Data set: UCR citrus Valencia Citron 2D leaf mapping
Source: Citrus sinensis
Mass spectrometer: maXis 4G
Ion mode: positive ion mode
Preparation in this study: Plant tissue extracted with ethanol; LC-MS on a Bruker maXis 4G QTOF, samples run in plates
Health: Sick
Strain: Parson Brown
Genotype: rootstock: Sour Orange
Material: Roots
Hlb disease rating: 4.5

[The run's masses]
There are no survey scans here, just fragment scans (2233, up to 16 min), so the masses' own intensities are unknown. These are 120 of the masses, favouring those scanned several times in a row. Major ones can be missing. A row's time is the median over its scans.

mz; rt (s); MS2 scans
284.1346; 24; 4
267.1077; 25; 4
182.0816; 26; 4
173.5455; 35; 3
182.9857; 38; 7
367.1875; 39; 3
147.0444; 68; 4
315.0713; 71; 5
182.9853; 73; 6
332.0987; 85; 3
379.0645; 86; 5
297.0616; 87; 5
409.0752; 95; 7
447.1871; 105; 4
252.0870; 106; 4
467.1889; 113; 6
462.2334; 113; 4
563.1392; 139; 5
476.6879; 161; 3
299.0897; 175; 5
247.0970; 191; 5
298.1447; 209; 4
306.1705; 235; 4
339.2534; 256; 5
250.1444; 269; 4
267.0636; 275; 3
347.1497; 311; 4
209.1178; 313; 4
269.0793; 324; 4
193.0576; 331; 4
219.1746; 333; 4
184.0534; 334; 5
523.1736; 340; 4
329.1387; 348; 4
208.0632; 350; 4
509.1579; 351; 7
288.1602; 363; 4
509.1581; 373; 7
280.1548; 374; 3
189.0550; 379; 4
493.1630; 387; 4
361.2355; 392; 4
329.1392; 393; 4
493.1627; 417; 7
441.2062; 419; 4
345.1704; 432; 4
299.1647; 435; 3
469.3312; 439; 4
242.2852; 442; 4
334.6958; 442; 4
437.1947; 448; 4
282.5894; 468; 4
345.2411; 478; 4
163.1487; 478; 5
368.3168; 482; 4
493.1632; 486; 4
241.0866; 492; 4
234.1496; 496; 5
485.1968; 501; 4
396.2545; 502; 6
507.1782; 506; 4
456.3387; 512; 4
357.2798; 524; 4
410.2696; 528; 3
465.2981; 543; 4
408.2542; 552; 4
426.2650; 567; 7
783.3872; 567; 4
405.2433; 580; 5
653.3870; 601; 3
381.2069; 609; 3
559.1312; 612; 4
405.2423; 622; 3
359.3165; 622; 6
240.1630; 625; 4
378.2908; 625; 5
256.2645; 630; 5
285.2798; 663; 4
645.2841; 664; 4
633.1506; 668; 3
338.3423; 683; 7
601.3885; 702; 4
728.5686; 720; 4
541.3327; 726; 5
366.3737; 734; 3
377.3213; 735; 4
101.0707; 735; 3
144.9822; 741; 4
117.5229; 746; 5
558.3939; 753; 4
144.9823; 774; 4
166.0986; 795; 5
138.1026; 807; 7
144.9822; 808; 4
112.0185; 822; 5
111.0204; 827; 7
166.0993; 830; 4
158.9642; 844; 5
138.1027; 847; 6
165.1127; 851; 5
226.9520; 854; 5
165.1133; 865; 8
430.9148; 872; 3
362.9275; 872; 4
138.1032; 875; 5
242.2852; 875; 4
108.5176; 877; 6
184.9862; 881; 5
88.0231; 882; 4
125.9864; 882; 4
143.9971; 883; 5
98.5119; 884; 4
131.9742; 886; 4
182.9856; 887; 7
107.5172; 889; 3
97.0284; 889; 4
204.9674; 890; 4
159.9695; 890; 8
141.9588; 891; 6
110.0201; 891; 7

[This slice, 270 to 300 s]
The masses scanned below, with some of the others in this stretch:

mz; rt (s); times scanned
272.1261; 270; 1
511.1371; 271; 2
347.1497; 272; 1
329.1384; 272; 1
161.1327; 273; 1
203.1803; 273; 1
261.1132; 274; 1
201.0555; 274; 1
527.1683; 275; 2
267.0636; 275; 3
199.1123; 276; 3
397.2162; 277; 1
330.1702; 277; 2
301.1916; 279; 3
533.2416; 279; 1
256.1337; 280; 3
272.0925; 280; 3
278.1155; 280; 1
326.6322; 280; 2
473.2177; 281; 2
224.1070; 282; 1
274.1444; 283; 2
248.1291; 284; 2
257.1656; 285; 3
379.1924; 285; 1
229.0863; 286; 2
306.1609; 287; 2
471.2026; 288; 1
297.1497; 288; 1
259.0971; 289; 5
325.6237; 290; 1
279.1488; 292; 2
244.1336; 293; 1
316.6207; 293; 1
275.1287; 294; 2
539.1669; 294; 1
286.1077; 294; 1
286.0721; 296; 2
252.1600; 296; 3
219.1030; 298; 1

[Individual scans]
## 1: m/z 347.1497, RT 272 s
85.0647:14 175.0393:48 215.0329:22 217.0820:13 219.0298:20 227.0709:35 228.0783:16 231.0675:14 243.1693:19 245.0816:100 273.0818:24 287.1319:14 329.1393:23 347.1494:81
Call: Ion C19H23O6+, likely [M+H]+ of C19H22O6; structure open. Estimated probability 0.82. Class: Coumarins and derivatives.
Ranked candidates for C19H22O6 [M+H]+:
- CC(C)CC(=O)OC1C(O)c2c(ccc3ccc(=O)oc23)OC1(C)C (0.20)
- none of these (0.80)
Assigned peaks:
- 85.0647: C5H9O+
- 175.0393: C10H7O3+
- 215.0329: C12H7O4+
- 219.0298: C11H7O5+
- 227.0709: C14H11O3+
- 231.0675: C13H11O4+
- 245.0816: C14H13O4+
- 329.1393: C19H21O5+
- 347.1494: precursor

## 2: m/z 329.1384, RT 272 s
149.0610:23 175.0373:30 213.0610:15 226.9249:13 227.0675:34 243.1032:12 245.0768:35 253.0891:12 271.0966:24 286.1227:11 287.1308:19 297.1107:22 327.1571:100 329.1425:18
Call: Comes out with scan 1, and together they fit one molecule, C19H22O6, as [M+H]+ there and [M+H-H2O]+ here. So this ion is probably C19H21O5+.

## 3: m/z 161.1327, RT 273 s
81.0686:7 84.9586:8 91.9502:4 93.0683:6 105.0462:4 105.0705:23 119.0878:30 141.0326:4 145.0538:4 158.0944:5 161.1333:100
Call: Composition C12H17+; not identified further. A better scan would help confirm this.

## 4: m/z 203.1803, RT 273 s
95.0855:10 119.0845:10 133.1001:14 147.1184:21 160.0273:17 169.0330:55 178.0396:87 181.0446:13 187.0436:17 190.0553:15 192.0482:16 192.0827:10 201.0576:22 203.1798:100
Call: Composition C15H23+; not identified further. A better scan would help confirm this. Some main peaks are unassigned, so the spectrum may be mixed.

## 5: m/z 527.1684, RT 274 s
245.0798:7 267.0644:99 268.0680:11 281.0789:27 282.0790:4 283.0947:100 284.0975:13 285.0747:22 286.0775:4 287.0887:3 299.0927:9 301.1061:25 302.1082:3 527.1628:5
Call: Ion C29H28NaO8+, likely [M+Na]+ of C29H28O8; structure open. Estimated probability 0.75.
Assigned peaks:
- 281.0789: C15H14NaO4+

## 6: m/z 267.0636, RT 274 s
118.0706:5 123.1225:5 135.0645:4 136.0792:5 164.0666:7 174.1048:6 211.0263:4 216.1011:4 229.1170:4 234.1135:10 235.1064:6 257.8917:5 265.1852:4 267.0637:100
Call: Tentative composition C14H12NaO4+. This ion alone may not settle the call.

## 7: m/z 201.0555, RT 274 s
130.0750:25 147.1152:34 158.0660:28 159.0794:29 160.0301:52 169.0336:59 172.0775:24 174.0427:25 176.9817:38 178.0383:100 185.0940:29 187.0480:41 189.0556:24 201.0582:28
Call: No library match. No confident formula.

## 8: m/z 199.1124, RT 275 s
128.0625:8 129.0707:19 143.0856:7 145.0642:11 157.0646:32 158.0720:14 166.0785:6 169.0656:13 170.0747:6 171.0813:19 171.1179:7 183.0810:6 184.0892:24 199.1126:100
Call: Composition C14H15O+; not identified further. Estimated probability 1.00.
Assigned peaks:
- 129.0707: C10H9+
- 143.0856: C11H11+
- 145.0642: C10H9O+
- 157.0646: C11H9O+
- 169.0656: C12H9O+
- 171.0813: C12H11O+
- 171.1179: C13H15+
- 183.0810: C13H11O+
- 199.1126: precursor

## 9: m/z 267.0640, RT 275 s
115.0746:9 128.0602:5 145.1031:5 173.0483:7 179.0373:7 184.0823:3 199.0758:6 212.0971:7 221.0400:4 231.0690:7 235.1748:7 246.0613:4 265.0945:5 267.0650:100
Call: Tentative composition C14H12NaO4+. This ion alone may not settle the call.

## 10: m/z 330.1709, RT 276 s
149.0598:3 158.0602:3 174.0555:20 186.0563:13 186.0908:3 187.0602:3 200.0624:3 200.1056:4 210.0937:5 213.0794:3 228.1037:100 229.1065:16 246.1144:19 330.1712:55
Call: Ion C19H24NO4+, likely [M+H]+ of C19H23NO4; structure open. Estimated probability 0.94. Class: Quinolines and derivatives.
Assigned peaks:
- 174.0555: C10H8NO2+
- 186.0563: C11H8NO2+
- 210.0937: C14H12NO+
- 228.1037: C14H14NO2+
- 246.1144: C14H16NO3+

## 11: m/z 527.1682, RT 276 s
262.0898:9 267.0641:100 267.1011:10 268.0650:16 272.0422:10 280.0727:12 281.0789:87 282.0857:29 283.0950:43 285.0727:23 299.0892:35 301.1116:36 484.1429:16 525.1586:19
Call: Ion C29H28NaO8+, likely [M+Na]+ of C29H28O8; structure open. A better scan would help confirm this. Estimated probability 0.71.
Assigned peaks:
- 281.0789: C15H14NaO4+
- 299.0892: C15H16NaO5+

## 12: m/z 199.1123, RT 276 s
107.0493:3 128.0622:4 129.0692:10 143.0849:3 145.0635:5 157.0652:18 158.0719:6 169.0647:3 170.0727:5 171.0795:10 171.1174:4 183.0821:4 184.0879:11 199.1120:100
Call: Composition C14H15O+; not identified further. Estimated probability 1.00.
Assigned peaks:
- 107.0493: C7H7O+
- 129.0692: C10H9+
- 143.0849: C11H11+
- 157.0652: C11H9O+
- 169.0647: C12H9O+
- 171.0795: C12H11O+
- 171.1174: C13H15+
- 183.0821: C13H11O+
- 199.1120: precursor

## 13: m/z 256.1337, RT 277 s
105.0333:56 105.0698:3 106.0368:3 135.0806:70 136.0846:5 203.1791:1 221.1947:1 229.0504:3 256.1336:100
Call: Composition C16H18NO2+; not identified further. Estimated probability 1.00.
Assigned peaks:
- 105.0333: C7H5O+
- 105.0698: C8H9+
- 135.0806: C9H11O+
- 256.1336: precursor

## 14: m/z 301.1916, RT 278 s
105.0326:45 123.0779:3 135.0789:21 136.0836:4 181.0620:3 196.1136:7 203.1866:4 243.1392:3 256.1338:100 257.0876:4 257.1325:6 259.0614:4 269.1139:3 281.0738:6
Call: Tentative composition C18H25N2O2+. Estimated probability 0.60.
Assigned peaks:
- 105.0326: C7H5O+
- 196.1136: C14H14N+
- 256.1338: C16H18NO2+

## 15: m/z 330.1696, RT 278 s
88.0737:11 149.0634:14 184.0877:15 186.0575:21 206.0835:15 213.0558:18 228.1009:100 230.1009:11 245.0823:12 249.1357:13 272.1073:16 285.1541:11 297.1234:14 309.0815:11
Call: Tentative composition C19H24NO4+. Estimated probability 0.63.
Assigned peaks:
- 206.0835: C11H12NO3+
- 213.0558: C13H9O3+
- 228.1009: C14H14NO2+
- 245.0823: C14H13O4+

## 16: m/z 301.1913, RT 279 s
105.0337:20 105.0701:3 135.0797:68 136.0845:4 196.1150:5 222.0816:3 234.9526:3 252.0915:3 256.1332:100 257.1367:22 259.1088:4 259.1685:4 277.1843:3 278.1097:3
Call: Ion C18H25N2O2+, likely [M+H]+ of C18H24N2O2; structure open. Estimated probability 0.82.
Ranked candidates for C18H24N2O2 [M+H]+:
- N-[4-[5-[(dimethylamino)methyl]furan-2-yl]butyl]benzamide, CN(C)Cc1ccc(CCCCNC(=O)c2ccccc2)o1 (0.08)
- CC(CN(C)C)N1C(=O)CC2(CCCc3ccccc32)C1=O (0.03)
- none of these (0.89)
Assigned peaks:
- 105.0337: C7H5O+
- 135.0797: C9H11O+
- 256.1332: C16H18NO2+

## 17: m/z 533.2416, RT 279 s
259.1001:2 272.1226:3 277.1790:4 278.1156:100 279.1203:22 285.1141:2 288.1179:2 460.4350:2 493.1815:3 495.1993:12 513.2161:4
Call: Tentatively N-(4-methoxyphenethyl)benzamide, COc1ccc(CCNC(=O)c2ccccc2)cc1 (C16H17NO2, [2M+Na]+). Estimated probability 0.58. Class: Benzene and substituted derivatives. This ion alone may not settle the call.
Assigned peaks:
- 278.1156: C16H17NNaO2+

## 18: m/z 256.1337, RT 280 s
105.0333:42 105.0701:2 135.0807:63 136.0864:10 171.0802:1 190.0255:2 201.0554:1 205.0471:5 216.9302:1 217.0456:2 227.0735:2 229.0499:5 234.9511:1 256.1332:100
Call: Elutes with scan 17, and together they fit one molecule, C16H17NO2, as [2M+Na]+ there and [M+H]+ here. That would make the ion C16H18NO2+.
Assigned peaks:
- 105.0333: C7H5O+
- 135.0807: C9H11O+
- 256.1332: precursor

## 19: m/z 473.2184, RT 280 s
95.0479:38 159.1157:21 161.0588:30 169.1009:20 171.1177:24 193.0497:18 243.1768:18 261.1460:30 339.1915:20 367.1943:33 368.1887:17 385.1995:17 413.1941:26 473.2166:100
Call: Tentative composition C26H33O8+. A better scan would help confirm this. Estimated probability 0.80.
Ranked candidates for C26H32O8 [M+H]+:
- CC1(C)OC2CC(=O)OCC23C1CC(O)C1(C)C3CCC2(C)C(c3ccoc3)OC(=O)C3OC321 (0.11)
- berkeleyacetal A, COC(=O)C12C(=O)C(C)OC3OC(=O)C(C)(CC4C(C)=C5CC(=O)OC(C)(C)C5=CCC41C)C32 (0.05)
- none of these (0.84)
Assigned peaks:
- 161.0588: C10H9O2+
- 169.1009: C13H13+
- 171.1177: C13H15+
- 193.0497: C10H9O4+
- 243.1768: C17H23O+
- 367.1943: C23H27O4+
- 385.1995: C23H29O5+
- 413.1941: C24H29O6+
- 473.2166: precursor

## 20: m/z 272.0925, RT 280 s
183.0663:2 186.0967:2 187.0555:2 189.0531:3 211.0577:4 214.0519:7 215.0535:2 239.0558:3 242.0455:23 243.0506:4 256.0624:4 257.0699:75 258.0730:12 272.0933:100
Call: Ion C15H14NO4+, likely [M+H]+ of C15H13NO4; structure open. Estimated probability 0.94.
Assigned peaks:
- 214.0519: C12H8NO3+
- 242.0455: C13H8NO4+
- 256.0624: C14H10NO4+
- 272.0933: precursor

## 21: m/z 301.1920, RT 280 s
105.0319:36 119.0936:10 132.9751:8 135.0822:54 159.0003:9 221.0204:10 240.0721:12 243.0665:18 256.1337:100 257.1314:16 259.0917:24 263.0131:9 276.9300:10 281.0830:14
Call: Ion C18H25N2O2+, likely [M+H]+ of C18H24N2O2; structure open. A better scan would help confirm this. Estimated probability 0.76.
Assigned peaks:
- 135.0822: C9H11O+
- 256.1337: C16H18NO2+
- 257.1314: C15H17N2O2+

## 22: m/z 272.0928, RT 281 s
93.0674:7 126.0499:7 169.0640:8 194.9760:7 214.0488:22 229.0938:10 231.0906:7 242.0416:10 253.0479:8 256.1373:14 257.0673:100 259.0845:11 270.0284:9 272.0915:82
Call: Ion C15H14NO4+, likely [M+H]+ of C15H13NO4; structure open. A better scan would help confirm this. Estimated probability 0.93.
Assigned peaks:
- 169.0640: C12H9O+
- 214.0488: C12H8NO3+
- 272.0915: precursor

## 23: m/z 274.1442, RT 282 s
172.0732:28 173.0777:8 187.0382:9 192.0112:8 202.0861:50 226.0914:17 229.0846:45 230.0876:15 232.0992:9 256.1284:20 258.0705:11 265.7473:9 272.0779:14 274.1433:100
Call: Tentative composition C16H20NO3+.

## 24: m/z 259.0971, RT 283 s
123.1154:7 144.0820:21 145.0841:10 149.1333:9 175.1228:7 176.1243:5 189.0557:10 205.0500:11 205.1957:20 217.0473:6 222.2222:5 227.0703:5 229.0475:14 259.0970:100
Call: Composition C15H15O4+; not identified further. A better scan would help confirm this.

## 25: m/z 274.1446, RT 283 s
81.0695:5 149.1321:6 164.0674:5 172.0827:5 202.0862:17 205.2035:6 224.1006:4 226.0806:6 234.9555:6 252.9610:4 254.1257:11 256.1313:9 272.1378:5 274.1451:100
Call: Tentative composition C16H20NO3+.

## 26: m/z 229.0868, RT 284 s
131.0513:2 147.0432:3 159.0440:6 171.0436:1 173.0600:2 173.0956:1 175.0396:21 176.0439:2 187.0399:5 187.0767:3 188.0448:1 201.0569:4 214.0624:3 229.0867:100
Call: Composition C14H13O3+; not identified further. Estimated probability 1.00.
Assigned peaks:
- 147.0432: C9H7O2+
- 159.0440: C10H7O2+
- 171.0436: C11H7O2+
- 173.0600: C11H9O2+
- 173.0956: C12H13O+
- 175.0396: C10H7O3+
- 187.0399: C11H7O3+
- 187.0767: C12H11O2+
- 201.0569: C12H9O3+
- 229.0867: precursor

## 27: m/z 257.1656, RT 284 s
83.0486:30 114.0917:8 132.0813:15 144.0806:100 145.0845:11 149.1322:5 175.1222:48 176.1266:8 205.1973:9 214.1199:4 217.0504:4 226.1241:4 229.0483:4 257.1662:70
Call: Ion C16H21N2O+, likely [M+H]+ of C16H20N2O; structure open. Estimated probability 0.99. Class: Indoles and derivatives.
Ranked candidates for C16H20N2O [M+H]+:
- CC(C)=CC(=O)N(C)CCc1c[nH]c2ccccc12 (in silico) (0.16)
- none of these (0.84)
Assigned peaks:
- 83.0486: C5H7O+
- 114.0917: C6H12NO+
- 132.0813: C9H10N+
- 144.0806: C10H10N+
- 149.1322: C11H17+
- 175.1222: C11H15N2+
- 226.1241: C15H16NO+
- 257.1662: precursor

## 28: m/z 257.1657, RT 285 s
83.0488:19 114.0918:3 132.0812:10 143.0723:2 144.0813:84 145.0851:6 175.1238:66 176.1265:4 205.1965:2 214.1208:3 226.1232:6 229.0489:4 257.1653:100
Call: Ion C16H21N2O+, likely [M+H]+ of C16H20N2O; structure open. Estimated probability 1.00. Class: Indoles and derivatives.
Ranked candidates for C16H20N2O [M+H]+:
- CC(C)=CC(=O)N(C)CCc1c[nH]c2ccccc12 (in silico) (0.16)
- none of these (0.84)
Assigned peaks:
- 83.0488: C5H7O+
- 132.0812: C9H10N+
- 144.0813: C10H10N+
- 175.1238: C11H15N2+
- 226.1232: C15H16NO+
- 257.1653: precursor

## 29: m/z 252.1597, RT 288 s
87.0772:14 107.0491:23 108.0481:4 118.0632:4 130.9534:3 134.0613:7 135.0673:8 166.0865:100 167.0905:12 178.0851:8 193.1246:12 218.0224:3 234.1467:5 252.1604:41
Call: Ion C14H22NO3+, likely [M+H]+ of C14H21NO3; structure open. Estimated probability 0.91. Class: Phenol ethers.
Assigned peaks:
- 107.0491: C7H7O+
- 134.0613: C8H8NO+
- 166.0865: C9H12NO2+
- 193.1246: C12H17O2+
- 252.1604: precursor

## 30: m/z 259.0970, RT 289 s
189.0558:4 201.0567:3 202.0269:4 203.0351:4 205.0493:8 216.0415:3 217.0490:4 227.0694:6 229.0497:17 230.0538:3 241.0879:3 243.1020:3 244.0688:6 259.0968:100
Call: Composition C15H15O4+; not identified further. Estimated probability 1.00.
Assigned peaks:
- 189.0558: C11H9O3+
- 201.0567: C12H9O3+
- 203.0351: C11H7O4+
- 205.0493: C11H9O4+
- 217.0490: C12H9O4+
- 227.0694: C14H11O3+
- 229.0497: C13H9O4+
- 241.0879: C15H13O3+
- 259.0968: precursor

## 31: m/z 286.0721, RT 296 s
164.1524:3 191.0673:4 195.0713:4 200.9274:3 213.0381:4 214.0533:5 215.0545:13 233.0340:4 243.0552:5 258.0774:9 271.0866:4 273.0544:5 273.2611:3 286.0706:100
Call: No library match. No confident formula. Mass differences fit CO to 258.0774.

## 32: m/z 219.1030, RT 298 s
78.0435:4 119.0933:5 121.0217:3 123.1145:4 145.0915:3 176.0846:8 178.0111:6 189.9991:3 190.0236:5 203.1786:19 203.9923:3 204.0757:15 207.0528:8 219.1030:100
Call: Tentative composition C13H15O3+. A better scan would help confirm this.

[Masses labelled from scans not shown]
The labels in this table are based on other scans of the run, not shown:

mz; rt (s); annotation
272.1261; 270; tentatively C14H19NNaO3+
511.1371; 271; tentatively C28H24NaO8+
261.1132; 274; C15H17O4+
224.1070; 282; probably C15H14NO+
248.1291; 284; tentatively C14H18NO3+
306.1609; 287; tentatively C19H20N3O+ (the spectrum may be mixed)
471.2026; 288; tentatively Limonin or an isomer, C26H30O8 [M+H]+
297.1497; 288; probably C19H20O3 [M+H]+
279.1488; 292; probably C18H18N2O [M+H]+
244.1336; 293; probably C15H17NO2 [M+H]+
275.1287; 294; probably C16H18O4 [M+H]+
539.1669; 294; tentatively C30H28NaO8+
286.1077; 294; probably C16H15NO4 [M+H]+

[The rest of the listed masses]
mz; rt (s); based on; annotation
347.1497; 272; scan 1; probably C19H22O6 [M+H]+
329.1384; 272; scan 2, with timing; probably [M+H-H2O]+ of the molecule that gives 347.1497 (C19H22O6)
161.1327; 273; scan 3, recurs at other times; probably C12H17+ (perhaps background, or a peak's tail)
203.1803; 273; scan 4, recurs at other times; probably C15H23+ (the spectrum may be mixed) (perhaps background, or a peak's tail)
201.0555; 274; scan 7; not assigned
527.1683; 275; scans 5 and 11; probably C29H28O8 [M+Na]+
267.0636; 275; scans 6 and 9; tentatively C14H12NaO4+
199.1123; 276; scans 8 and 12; C14H15O+
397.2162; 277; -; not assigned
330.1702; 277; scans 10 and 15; probably C19H23NO4 [M+H]+
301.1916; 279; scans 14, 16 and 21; probably C18H24N2O2 [M+H]+
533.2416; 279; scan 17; tentatively N-(4-methoxyphenethyl)benzamide, C16H17NO2 [2M+Na]+
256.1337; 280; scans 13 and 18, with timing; probably [M+H]+ of the molecule that gives 533.2416 (tentatively N-(4-methoxyphenethyl)benzamide)
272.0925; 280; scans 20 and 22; probably C15H13NO4 [M+H]+
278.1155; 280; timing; probably [M+Na]+ of the molecule that gives 533.2416 (tentatively N-(4-methoxyphenethyl)benzamide)
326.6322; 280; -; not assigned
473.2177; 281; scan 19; tentatively C26H33O8+
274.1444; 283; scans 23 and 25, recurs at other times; tentatively C16H20NO3+ (perhaps background, or a peak's tail)
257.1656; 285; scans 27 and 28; probably C16H20N2O [M+H]+
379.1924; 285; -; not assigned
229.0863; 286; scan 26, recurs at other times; C14H13O3+ (perhaps background, or a peak's tail)
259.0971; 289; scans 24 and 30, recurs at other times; probably C15H15O4+ (perhaps background, or a peak's tail)
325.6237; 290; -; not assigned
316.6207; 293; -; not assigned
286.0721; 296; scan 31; not assigned
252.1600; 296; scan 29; probably C14H21NO3 [M+H]+
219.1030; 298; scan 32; tentatively C13H15O3+

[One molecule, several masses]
- At 272 s, 2 masses probably come from one molecule, C19H22O6: 347.1497 [M+H]+ and 329.1384 [M+H-H2O]+.
- At 279 s, 3 masses probably come from one molecule, tentatively N-(4-methoxyphenethyl)benzamide (C16H17NO2): 533.2416 [2M+Na]+, 256.1337 [M+H]+ and 278.1155 [M+Na]+.